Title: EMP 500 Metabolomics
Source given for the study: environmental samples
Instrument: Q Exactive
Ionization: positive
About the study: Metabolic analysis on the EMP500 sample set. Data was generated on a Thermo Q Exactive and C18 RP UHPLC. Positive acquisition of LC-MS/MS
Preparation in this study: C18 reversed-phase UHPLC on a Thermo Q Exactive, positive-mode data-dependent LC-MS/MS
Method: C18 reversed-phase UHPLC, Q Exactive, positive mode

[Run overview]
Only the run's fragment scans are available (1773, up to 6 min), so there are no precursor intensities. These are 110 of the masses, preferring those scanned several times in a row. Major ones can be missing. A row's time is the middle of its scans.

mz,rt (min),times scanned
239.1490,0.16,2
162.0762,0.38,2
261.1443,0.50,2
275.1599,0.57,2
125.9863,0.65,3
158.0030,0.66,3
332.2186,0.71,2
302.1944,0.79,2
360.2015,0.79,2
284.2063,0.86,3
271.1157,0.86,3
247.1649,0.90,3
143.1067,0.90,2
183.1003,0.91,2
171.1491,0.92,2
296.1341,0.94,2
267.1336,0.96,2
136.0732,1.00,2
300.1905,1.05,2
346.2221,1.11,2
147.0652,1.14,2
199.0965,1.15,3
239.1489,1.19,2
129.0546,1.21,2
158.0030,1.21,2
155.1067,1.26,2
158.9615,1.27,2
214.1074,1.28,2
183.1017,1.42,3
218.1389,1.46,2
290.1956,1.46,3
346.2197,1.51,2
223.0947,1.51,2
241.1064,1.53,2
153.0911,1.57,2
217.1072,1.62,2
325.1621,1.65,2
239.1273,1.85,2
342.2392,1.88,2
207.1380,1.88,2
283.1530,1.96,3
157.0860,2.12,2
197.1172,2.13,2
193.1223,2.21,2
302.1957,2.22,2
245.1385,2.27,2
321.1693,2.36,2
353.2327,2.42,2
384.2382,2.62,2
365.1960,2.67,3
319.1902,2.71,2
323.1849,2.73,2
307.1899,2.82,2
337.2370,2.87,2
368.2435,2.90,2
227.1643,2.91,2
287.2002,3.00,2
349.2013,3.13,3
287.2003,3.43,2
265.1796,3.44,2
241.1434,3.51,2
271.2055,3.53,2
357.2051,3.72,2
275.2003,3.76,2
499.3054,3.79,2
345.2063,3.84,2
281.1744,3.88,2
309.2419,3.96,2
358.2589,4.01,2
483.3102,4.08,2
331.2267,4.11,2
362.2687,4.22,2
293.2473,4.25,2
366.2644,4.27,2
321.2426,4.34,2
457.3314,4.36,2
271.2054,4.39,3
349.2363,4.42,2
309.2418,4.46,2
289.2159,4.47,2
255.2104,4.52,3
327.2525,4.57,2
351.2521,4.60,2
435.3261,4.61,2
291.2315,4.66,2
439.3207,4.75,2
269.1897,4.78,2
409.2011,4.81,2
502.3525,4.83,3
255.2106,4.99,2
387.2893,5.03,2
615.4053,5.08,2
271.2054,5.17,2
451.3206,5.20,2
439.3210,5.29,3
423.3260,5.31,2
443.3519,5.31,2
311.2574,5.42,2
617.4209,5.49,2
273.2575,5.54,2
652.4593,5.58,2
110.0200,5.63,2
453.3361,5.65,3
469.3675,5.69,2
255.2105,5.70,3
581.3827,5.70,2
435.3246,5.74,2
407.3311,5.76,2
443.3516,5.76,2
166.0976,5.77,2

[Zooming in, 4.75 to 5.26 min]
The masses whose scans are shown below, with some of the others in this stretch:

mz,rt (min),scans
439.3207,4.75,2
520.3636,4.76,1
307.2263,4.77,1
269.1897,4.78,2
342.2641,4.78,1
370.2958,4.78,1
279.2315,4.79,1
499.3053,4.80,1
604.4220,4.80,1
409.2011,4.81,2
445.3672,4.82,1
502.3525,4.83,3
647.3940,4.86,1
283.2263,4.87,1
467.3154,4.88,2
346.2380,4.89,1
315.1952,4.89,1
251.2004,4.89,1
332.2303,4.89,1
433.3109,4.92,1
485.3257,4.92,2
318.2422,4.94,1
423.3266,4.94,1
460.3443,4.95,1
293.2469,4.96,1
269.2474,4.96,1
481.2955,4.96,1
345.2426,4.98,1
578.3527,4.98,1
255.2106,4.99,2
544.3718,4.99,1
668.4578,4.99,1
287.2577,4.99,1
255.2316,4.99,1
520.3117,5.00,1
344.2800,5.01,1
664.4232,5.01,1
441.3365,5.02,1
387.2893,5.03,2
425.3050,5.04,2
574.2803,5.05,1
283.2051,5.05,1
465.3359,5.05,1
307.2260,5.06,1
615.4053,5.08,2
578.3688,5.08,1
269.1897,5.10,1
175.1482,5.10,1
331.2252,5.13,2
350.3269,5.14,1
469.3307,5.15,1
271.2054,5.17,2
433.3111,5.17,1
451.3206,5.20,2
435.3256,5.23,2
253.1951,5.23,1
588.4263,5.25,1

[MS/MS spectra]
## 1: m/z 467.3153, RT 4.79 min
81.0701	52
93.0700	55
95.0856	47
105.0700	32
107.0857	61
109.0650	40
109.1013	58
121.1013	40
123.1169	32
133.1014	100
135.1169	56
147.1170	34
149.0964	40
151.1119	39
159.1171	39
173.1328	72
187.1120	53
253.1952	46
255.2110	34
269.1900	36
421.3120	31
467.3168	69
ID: The ion is C30H43O4+. (p = 0.99).
Peak assignments: m/z 81.0701 C6H9+; m/z 93.0700 C7H9+; m/z 95.0856 C7H11+; m/z 105.0700 C8H9+; m/z 107.0857 C8H11+; m/z 109.0650 C7H9O+; m/z 109.1013 C8H13+; m/z 151.1119 C10H15O+; m/z 187.1120 C13H15O+; m/z 253.1952 C19H25+; m/z 255.2110 C19H27+; m/z 269.1900 C19H25O+; m/z 421.3120 C29H41O2+ loss of CH2O2; m/z 467.3168 C30H43O4+ (precursor)

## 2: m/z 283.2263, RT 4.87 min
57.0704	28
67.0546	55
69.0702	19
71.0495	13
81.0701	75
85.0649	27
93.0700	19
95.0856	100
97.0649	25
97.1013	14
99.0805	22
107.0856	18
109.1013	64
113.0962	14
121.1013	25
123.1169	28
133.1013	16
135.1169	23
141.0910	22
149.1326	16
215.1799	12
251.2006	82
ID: The ion is C17H31O3+. (p = 0.98).
Peak assignments: m/z 57.0704 C4H9+; m/z 67.0546 C5H7+; m/z 69.0702 C5H9+; m/z 71.0495 C4H7O+; m/z 81.0701 C6H9+; m/z 85.0649 C5H9O+; m/z 93.0700 C7H9+; m/z 95.0856 C7H11+; m/z 97.0649 C6H9O+; m/z 97.1013 C7H13+; m/z 99.0805 C6H11O+; m/z 107.0856 C8H11+; m/z 109.1013 C8H13+; m/z 113.0962 C7H13O+; m/z 141.0910 C8H13O2+; m/z 149.1326 C11H17+; m/z 215.1799 C16H23+; m/z 251.2006 C16H27O2+ loss of CH4O

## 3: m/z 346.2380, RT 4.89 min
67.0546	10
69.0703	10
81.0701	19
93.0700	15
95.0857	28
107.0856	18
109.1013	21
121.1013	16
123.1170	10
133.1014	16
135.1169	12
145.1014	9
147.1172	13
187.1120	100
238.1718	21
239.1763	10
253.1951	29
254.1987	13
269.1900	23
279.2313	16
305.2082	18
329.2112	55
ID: The ion is C21H32NO3+. (p = 1.00).
Peak assignments: m/z 67.0546 C5H7+; m/z 69.0703 C5H9+; m/z 81.0701 C6H9+; m/z 93.0700 C7H9+; m/z 95.0857 C7H11+; m/z 107.0856 C8H11+; m/z 109.1013 C8H13+; m/z 187.1120 C13H15O+; m/z 238.1718 C18H22+•; m/z 253.1951 C19H25+ loss of C2H7NO3; m/z 269.1900 C19H25O+ loss of C2H7NO2; m/z 279.2313 C18H31O2+ loss of C3HNO; m/z 329.2112 C21H29O3+ loss of NH3

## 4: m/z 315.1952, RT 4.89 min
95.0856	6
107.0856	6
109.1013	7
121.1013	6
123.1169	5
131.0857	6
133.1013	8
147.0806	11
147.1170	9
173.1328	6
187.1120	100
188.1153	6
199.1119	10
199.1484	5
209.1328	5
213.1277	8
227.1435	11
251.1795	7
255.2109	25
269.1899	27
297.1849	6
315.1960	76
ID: Formula C20H26O3, ion [M+H]+. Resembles 1,4a-dimethyl-9-oxo-7-propan-2-yl-3,4,10,10a-tetrahydro-2H-phenanthrene-1-carboxylic acid (CC(C)c1ccc2c(c1)C(=O)CC1C(C)(C(=O)O)CCCC21C) but not peak for peak; possibly an isomer.
Peak assignments: m/z 107.0856 C8H11+; m/z 109.1013 C8H13+; m/z 147.0806 C10H11O+; m/z 187.1120 C13H15O+; m/z 199.1119 C14H15O+; m/z 209.1328 C16H17+; m/z 213.1277 C15H17O+; m/z 227.1435 C16H19O+ loss of C4H8O2; m/z 251.1795 C19H23+ loss of CH2O2 + H2O; m/z 269.1899 C19H25O+ loss of CH2O2; m/z 315.1960 C20H27O3+ (precursor)

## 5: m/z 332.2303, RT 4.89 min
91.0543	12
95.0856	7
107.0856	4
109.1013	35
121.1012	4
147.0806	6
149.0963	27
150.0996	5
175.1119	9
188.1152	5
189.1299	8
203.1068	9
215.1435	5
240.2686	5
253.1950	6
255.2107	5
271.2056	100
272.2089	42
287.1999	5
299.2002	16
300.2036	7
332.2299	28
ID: Fragments with one fitting formula: 109.1013 C8H13+, 95.0856 C7H11+, 91.0543 C7H7+.

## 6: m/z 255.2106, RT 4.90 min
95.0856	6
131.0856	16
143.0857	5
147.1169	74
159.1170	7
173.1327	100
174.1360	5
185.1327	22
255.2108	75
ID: The ion is C19H27+. (p = 1.00).
Peak assignments: m/z 95.0856 C7H11+; m/z 143.0857 C11H11+; m/z 185.1327 C14H17+ loss of C5H10; m/z 255.2108 C19H27+ (precursor)
Ranked candidates for C19H28O [M+H-H2O]+: 18-Norabieta-8,11,13-trien-4-ol, CC(C)c1ccc2c(c1)CCC1C(C)(O)CCCC21C 0.10; other 0.90

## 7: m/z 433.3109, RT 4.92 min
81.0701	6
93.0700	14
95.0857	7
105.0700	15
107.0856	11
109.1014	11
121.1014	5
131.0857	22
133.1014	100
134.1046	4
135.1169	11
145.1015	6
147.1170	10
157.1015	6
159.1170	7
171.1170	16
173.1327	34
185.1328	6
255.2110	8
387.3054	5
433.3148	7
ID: The ion is C30H41O2+. (p = 1.00).
Peak assignments: m/z 81.0701 C6H9+; m/z 93.0700 C7H9+; m/z 95.0857 C7H11+; m/z 105.0700 C8H9+; m/z 107.0856 C8H11+; m/z 109.1014 C8H13+; m/z 157.1015 C12H13+; m/z 171.1170 C13H15+; m/z 185.1328 C14H17+; m/z 255.2110 C19H27+; m/z 387.3054 C29H39+ loss of CH2O2; m/z 433.3148 C30H41O2+ (precursor)

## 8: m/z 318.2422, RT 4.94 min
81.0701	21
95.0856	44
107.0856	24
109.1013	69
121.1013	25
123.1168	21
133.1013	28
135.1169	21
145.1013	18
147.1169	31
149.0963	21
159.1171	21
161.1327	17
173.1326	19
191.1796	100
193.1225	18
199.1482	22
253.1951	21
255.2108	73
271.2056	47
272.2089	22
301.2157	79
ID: The ion is C20H32NO2+. (p = 1.00).
Peak assignments: m/z 81.0701 C6H9+; m/z 95.0856 C7H11+; m/z 107.0856 C8H11+; m/z 109.1013 C8H13+; m/z 161.1327 C12H17+; m/z 191.1796 C14H23+; m/z 193.1225 C12H17O2+; m/z 199.1482 C15H19+; m/z 253.1951 C19H25+; m/z 255.2108 C19H27+ loss of CH5NO2; m/z 271.2056 C19H27O+ loss of CH5NO; m/z 301.2157 C20H29O2+ loss of NH3

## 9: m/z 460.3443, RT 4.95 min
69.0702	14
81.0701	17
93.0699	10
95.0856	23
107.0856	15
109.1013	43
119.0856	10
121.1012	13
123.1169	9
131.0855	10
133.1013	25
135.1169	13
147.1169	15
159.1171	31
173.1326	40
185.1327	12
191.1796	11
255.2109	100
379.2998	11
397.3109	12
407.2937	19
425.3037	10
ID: Ion C28H46NO4+, likely [M+NH4]+ of C28H42O4; structure open. (p = 0.99). Class: Steroids and steroid derivatives.
Peak assignments: m/z 69.0702 C5H9+; m/z 81.0701 C6H9+; m/z 93.0699 C7H9+; m/z 95.0856 C7H11+; m/z 107.0856 C8H11+; m/z 109.1013 C8H13+; m/z 119.0856 C9H11+; m/z 185.1327 C14H17+; m/z 191.1796 C14H23+; m/z 255.2109 C19H27+; m/z 379.2998 C27H39O+; m/z 397.3109 C27H41O2+ loss of CH5NO2; m/z 407.2937 C28H39O2+ loss of 2 H2O + NH3; m/z 425.3037 C28H41O3+ loss of H2O + NH3

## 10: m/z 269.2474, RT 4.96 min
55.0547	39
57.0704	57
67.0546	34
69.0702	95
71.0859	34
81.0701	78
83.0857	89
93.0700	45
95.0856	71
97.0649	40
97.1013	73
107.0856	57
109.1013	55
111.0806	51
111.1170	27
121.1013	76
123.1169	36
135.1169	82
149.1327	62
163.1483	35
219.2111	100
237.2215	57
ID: The ion is C17H33O2+. (p = 1.00).
Peak assignments: m/z 55.0547 C4H7+; m/z 57.0704 C4H9+; m/z 67.0546 C5H7+; m/z 69.0702 C5H9+; m/z 71.0859 C5H11+; m/z 81.0701 C6H9+; m/z 83.0857 C6H11+; m/z 93.0700 C7H9+; m/z 95.0856 C7H11+; m/z 97.0649 C6H9O+; m/z 97.1013 C7H13+; m/z 107.0856 C8H11+; m/z 109.1013 C8H13+; m/z 111.0806 C7H11O+; m/z 111.1170 C8H15+; m/z 219.2111 C16H27+; m/z 237.2215 C16H29O+ loss of CH4O
Ranked candidates for C17H34O3 [M+H-H2O]+: methyl 7-hydroxyhexadecanoate, CCCCCCCCCC(O)CCCCCC(=O)OC 0.07; methyl 10-hydroxyhexadecanoate, CCCCCCC(O)CCCCCCCCC(=O)OC 0.07; methyl 8-hydroxyhexadecanoate, CCCCCCCCC(O)CCCCCCC(=O)OC 0.06; methyl 6-hydroxyhexadecanoate, CCCCCCCCCCC(O)CCCCC(=O)OC 0.05; methyl 9-hydroxyhexadecanoate, CCCCCCCC(O)CCCCCCCC(=O)OC 0.03; other 0.72

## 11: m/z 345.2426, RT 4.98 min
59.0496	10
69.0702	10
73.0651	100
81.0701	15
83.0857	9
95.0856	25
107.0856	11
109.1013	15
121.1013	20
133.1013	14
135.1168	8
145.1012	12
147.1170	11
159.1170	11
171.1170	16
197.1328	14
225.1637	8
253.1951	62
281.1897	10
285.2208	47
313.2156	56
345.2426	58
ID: The ion is C22H33O3+. (p = 0.99).
Peak assignments: m/z 59.0496 C3H7O+; m/z 69.0702 C5H9+; m/z 73.0651 C4H9O+; m/z 81.0701 C6H9+; m/z 83.0857 C6H11+; m/z 95.0856 C7H11+; m/z 107.0856 C8H11+; m/z 109.1013 C8H13+; m/z 171.1170 C13H15+; m/z 197.1328 C15H17+; m/z 225.1637 C17H21+; m/z 253.1951 C19H25+ loss of C3H8O3; m/z 281.1897 C20H25O+; m/z 285.2208 C20H29O+ loss of C2H4O2; m/z 313.2156 C21H29O2+ loss of CH4O; m/z 345.2426 C22H33O3+ (precursor)

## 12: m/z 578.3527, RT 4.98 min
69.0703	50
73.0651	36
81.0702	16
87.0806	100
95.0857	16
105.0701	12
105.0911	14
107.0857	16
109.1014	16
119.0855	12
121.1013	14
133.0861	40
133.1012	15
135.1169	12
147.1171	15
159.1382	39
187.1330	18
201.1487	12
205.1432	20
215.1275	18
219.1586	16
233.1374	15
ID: Ranked ion formulas (unconfirmed): C28H52NO11+, score 0.68. If right, neutral C28H48O11, [M+NH4]+. If C28H52NO11+: fragment formulas: 219.1586 C11H23O4+, 215.1275 C11H19O4+, 205.1432 C10H21O4+, 201.1487 C11H21O3+, 187.1330 C10H19O3+, 159.1382 C9H19O2+, 119.0855 C9H11+, 109.1014 C8H13+, 107.0857 C8H11+, 105.0911 C5H13O2+, 105.0701 C8H9+, 95.0857 C7H11+, 87.0806 C5H11O+, 81.0702 C6H9+, 73.0651 C4H9O+, 69.0703 C5H9+.

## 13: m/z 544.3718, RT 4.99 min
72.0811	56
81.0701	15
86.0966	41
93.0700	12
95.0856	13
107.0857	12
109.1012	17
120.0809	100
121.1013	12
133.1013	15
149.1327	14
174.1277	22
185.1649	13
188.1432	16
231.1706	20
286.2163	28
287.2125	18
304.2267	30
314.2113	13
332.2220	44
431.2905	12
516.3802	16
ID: Fragments with one fitting formula: 174.1277 C12H16N+, 149.1327 C11H17+, 120.0809 C8H10N+, 109.1012 C8H13+, 107.0857 C8H11+, 95.0856 C7H11+, 93.0700 C7H9+, 86.0966 C5H12N+, 81.0701 C6H9+, 72.0811 C4H10N+. Commonly read as 120.0809 (phenylalanine immonium), 86.0966 (leucine or isoleucine immonium), though other structures fit.

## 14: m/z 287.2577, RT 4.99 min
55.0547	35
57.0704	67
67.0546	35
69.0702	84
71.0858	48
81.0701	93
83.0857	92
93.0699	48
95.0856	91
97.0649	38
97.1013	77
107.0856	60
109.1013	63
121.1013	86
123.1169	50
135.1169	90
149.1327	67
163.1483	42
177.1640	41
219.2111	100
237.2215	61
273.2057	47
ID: Ion C17H35O3+, likely [M+H]+ of C17H34O3; structure open. (p = 0.99).
Peak assignments: m/z 55.0547 C4H7+; m/z 57.0704 C4H9+; m/z 67.0546 C5H7+; m/z 69.0702 C5H9+; m/z 71.0858 C5H11+; m/z 81.0701 C6H9+; m/z 83.0857 C6H11+; m/z 93.0699 C7H9+; m/z 95.0856 C7H11+; m/z 97.0649 C6H9O+; m/z 97.1013 C7H13+; m/z 107.0856 C8H11+; m/z 109.1013 C8H13+; m/z 149.1327 C11H17+; m/z 219.2111 C16H27+; m/z 237.2215 C16H29O+
Ranked candidates for C17H34O3 [M+H]+: methyl 10-hydroxyhexadecanoate, CCCCCCC(O)CCCCCCCCC(=O)OC 0.05; methyl 9-hydroxyhexadecanoate, CCCCCCCC(O)CCCCCCCC(=O)OC 0.05; Methyl 16-hydroxyhexadecanoate, COC(=O)CCCCCCCCCCCCCCCO 0.04; methyl 8-hydroxyhexadecanoate, CCCCCCCCC(O)CCCCCCC(=O)OC 0.03; methyl 7-hydroxyhexadecanoate, CCCCCCCCCC(O)CCCCCC(=O)OC 0.03; other 0.80

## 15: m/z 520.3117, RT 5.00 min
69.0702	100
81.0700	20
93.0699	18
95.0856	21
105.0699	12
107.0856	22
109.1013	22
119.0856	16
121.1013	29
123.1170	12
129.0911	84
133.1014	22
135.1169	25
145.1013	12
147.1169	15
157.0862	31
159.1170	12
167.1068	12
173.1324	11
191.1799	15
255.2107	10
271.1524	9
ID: Ranked ion formulas (unconfirmed): C25H46NO10+, score 0.82; C26H50NO5S2+, score 0.09. If right, neutral C25H42O10, [M+NH4]+. If C25H46NO10+: fragment formulas: 255.2107 C19H27+, 191.1799 C14H23+, 167.1068 C10H15O2+, 157.0862 C8H13O3+, 129.0911 C7H13O2+, 119.0856 C9H11+, 109.1013 C8H13+, 107.0856 C8H11+, 105.0699 C8H9+, 95.0856 C7H11+, 93.0699 C7H9+, 81.0700 C6H9+, 69.0702 C5H9+.

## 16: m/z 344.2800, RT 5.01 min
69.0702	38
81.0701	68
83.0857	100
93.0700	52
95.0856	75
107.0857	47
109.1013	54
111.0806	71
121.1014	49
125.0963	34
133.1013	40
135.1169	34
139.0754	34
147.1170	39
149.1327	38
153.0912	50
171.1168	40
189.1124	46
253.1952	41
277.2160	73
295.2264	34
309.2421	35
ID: Ion C19H38NO4+, likely [M+NH4]+ of C19H34O4; structure open. (p = 0.95).
Peak assignments: m/z 69.0702 C5H9+; m/z 81.0701 C6H9+; m/z 83.0857 C6H11+; m/z 93.0700 C7H9+; m/z 95.0856 C7H11+; m/z 107.0857 C8H11+; m/z 109.1013 C8H13+; m/z 111.0806 C7H11O+; m/z 125.0963 C8H13O+; m/z 139.0754 C8H11O2+; m/z 149.1327 C11H17+; m/z 153.0912 C9H13O2+; m/z 171.1168 C13H15+; m/z 189.1124 C9H17O4+; m/z 277.2160 C18H29O2+; m/z 295.2264 C18H31O3+; m/z 309.2421 C19H33O3+ loss of H2O + NH3

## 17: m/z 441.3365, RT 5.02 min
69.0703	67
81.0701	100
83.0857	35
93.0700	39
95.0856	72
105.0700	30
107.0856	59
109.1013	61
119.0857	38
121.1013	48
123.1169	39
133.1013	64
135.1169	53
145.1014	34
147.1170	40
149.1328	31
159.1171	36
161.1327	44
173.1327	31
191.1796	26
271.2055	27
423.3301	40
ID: The ion is C29H45O3+. (p = 0.99).
Peak assignments: m/z 69.0703 C5H9+; m/z 81.0701 C6H9+; m/z 83.0857 C6H11+; m/z 93.0700 C7H9+; m/z 95.0856 C7H11+; m/z 105.0700 C8H9+; m/z 107.0856 C8H11+; m/z 109.1013 C8H13+; m/z 119.0857 C9H11+; m/z 149.1328 C11H17+; m/z 161.1327 C12H17+; m/z 191.1796 C14H23+; m/z 271.2055 C19H27O+

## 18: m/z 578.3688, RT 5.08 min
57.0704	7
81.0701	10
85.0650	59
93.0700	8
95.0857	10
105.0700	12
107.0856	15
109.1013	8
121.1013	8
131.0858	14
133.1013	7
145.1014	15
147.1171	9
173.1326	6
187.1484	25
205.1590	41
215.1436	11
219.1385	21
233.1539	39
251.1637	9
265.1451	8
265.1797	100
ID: Best ion formula, uncertain: C32H52NO8+. (p = 0.85).
Peak assignments: m/z 57.0704 C4H9+; m/z 81.0701 C6H9+; m/z 85.0650 C5H9O+; m/z 93.0700 C7H9+; m/z 95.0857 C7H11+; m/z 105.0700 C8H9+; m/z 107.0856 C8H11+; m/z 109.1013 C8H13+; m/z 187.1484 C14H19+; m/z 205.1590 C14H21O+; m/z 215.1436 C15H19O+; m/z 219.1385 C14H19O2+; m/z 233.1539 C15H21O2+; m/z 251.1637 C15H23O3+; m/z 265.1797 C16H25O3+

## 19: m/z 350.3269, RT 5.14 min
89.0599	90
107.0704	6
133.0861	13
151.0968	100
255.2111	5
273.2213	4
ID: Ion C19H44NO4+, likely [M+NH4]+ of C19H40O4; structure open. (p = 0.92).
Peak assignments: m/z 107.0704 C4H11O3+; m/z 151.0968 C6H15O4+
Ranked candidates for C19H40O4 [M+NH4]+: 2-[2-(2-tridecoxyethoxy)ethoxy]ethanol, CCCCCCCCCCCCCOCCOCCOCCO 0.50; 2-[2-(2-tridecan-2-yloxyethoxy)ethoxy]ethanol, CCCCCCCCCCCC(C)OCCOCCOCCO 0.09; other 0.41

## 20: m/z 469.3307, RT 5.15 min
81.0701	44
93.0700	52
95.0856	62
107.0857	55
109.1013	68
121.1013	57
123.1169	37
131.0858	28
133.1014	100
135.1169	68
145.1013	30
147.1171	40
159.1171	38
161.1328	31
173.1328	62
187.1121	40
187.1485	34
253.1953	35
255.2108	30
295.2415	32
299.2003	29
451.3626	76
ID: Ion C30H45O4+, likely [M+H]+ of C30H44O4; structure open. (p = 0.75).
Peak assignments: m/z 81.0701 C6H9+; m/z 93.0700 C7H9+; m/z 95.0856 C7H11+; m/z 107.0857 C8H11+; m/z 109.1013 C8H13+; m/z 161.1328 C12H17+; m/z 187.1121 C13H15O+; m/z 187.1485 C14H19+; m/z 253.1953 C19H25+; m/z 255.2108 C19H27+; m/z 295.2415 C22H31+; m/z 299.2003 C20H27O2+

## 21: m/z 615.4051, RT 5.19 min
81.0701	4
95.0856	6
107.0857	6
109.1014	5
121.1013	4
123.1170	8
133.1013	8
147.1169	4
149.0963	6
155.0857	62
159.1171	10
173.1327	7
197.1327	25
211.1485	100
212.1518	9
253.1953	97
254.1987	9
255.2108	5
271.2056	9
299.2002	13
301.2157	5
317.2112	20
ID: Best ion formula, uncertain: C40H55O5+. Another ion of the same compound would help confirm this. (p = 0.77).
Peak assignments: m/z 81.0701 C6H9+; m/z 95.0856 C7H11+; m/z 107.0857 C8H11+; m/z 109.1014 C8H13+; m/z 155.0857 C12H11+; m/z 197.1327 C15H17+; m/z 211.1485 C16H19+; m/z 253.1953 C19H25+; m/z 255.2108 C19H27+; m/z 271.2056 C19H27O+; m/z 299.2002 C20H27O2+; m/z 301.2157 C20H29O2+; m/z 317.2112 C20H29O3+

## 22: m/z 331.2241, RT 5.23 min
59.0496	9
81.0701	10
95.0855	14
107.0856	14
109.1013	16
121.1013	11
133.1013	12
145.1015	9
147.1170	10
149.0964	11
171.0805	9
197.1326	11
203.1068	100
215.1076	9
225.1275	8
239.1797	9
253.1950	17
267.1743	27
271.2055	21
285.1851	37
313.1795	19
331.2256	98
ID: The ion is C19H32NaO3+. Another ion of the same compound would help confirm this.

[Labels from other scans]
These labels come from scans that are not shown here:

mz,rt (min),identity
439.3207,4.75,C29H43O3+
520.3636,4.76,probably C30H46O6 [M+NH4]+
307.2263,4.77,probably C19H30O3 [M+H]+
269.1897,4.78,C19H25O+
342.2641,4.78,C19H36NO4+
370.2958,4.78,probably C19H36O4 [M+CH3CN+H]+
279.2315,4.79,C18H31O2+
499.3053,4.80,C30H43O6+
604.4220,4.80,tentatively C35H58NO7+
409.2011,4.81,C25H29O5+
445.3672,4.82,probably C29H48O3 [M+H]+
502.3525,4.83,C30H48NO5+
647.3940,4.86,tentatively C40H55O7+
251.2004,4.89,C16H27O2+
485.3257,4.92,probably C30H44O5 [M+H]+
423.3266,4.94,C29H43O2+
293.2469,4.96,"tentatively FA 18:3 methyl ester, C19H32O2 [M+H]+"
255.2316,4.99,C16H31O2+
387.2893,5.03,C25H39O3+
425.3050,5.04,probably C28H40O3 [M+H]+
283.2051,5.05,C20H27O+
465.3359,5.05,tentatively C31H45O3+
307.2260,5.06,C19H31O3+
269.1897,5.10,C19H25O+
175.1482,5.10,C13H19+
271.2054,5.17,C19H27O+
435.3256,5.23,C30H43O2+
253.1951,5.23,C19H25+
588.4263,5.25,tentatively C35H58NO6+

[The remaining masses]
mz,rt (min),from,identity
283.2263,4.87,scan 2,C17H31O3+
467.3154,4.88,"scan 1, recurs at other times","C30H43O4+ (perhaps background, or a peak's tail)"
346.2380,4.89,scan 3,C21H32NO3+
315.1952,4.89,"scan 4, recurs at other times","tentatively 1,4a-dimethyl-9-oxo-7-propan-2-yl-3,4,10,10a-tetrahydro-2H-phenanthrene-1-carboxylic acid or an isomer, C20H26O3 [M+H]+ (perhaps background, or a peak's tail)"
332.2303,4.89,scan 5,unknown
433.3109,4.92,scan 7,C30H41O2+
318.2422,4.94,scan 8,C20H32NO2+
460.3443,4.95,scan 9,probably C28H42O4 [M+NH4]+
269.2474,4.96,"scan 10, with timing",probably [M+H-H2O]+ of the molecule that gives 287.2577 (C17H34O3)
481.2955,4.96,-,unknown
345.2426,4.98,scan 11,C22H33O3+
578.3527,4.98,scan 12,unknown
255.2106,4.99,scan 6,C19H27+
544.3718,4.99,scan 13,unknown
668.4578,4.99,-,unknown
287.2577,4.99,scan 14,probably C17H34O3 [M+H]+
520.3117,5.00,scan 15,unknown
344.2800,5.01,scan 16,probably C19H34O4 [M+NH4]+
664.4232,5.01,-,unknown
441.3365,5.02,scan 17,C29H45O3+
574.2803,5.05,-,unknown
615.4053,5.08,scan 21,tentatively C40H55O5+
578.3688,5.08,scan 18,tentatively C32H52NO8+
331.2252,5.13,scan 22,probably C19H32NaO3+
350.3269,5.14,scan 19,probably C19H40O4 [M+NH4]+
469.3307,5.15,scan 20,probably C30H44O4 [M+H]+
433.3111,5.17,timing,probably [M+H-2H2O]+ of the molecule that gives 469.3307 (C30H44O4)
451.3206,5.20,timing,probably [M+H-H2O]+ of the molecule that gives 469.3307 (C30H44O4)

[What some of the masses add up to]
- At 4.99 min, 2 masses probably come from one molecule, C17H34O3: 287.2577 [M+H]+ and 269.2474 [M+H-H2O]+.
- At 5.15 min, 3 masses probably come from one molecule, C30H44O4: 469.3307 [M+H]+, 451.3206 [M+H-H2O]+ and 433.3111 [M+H-2H2O]+.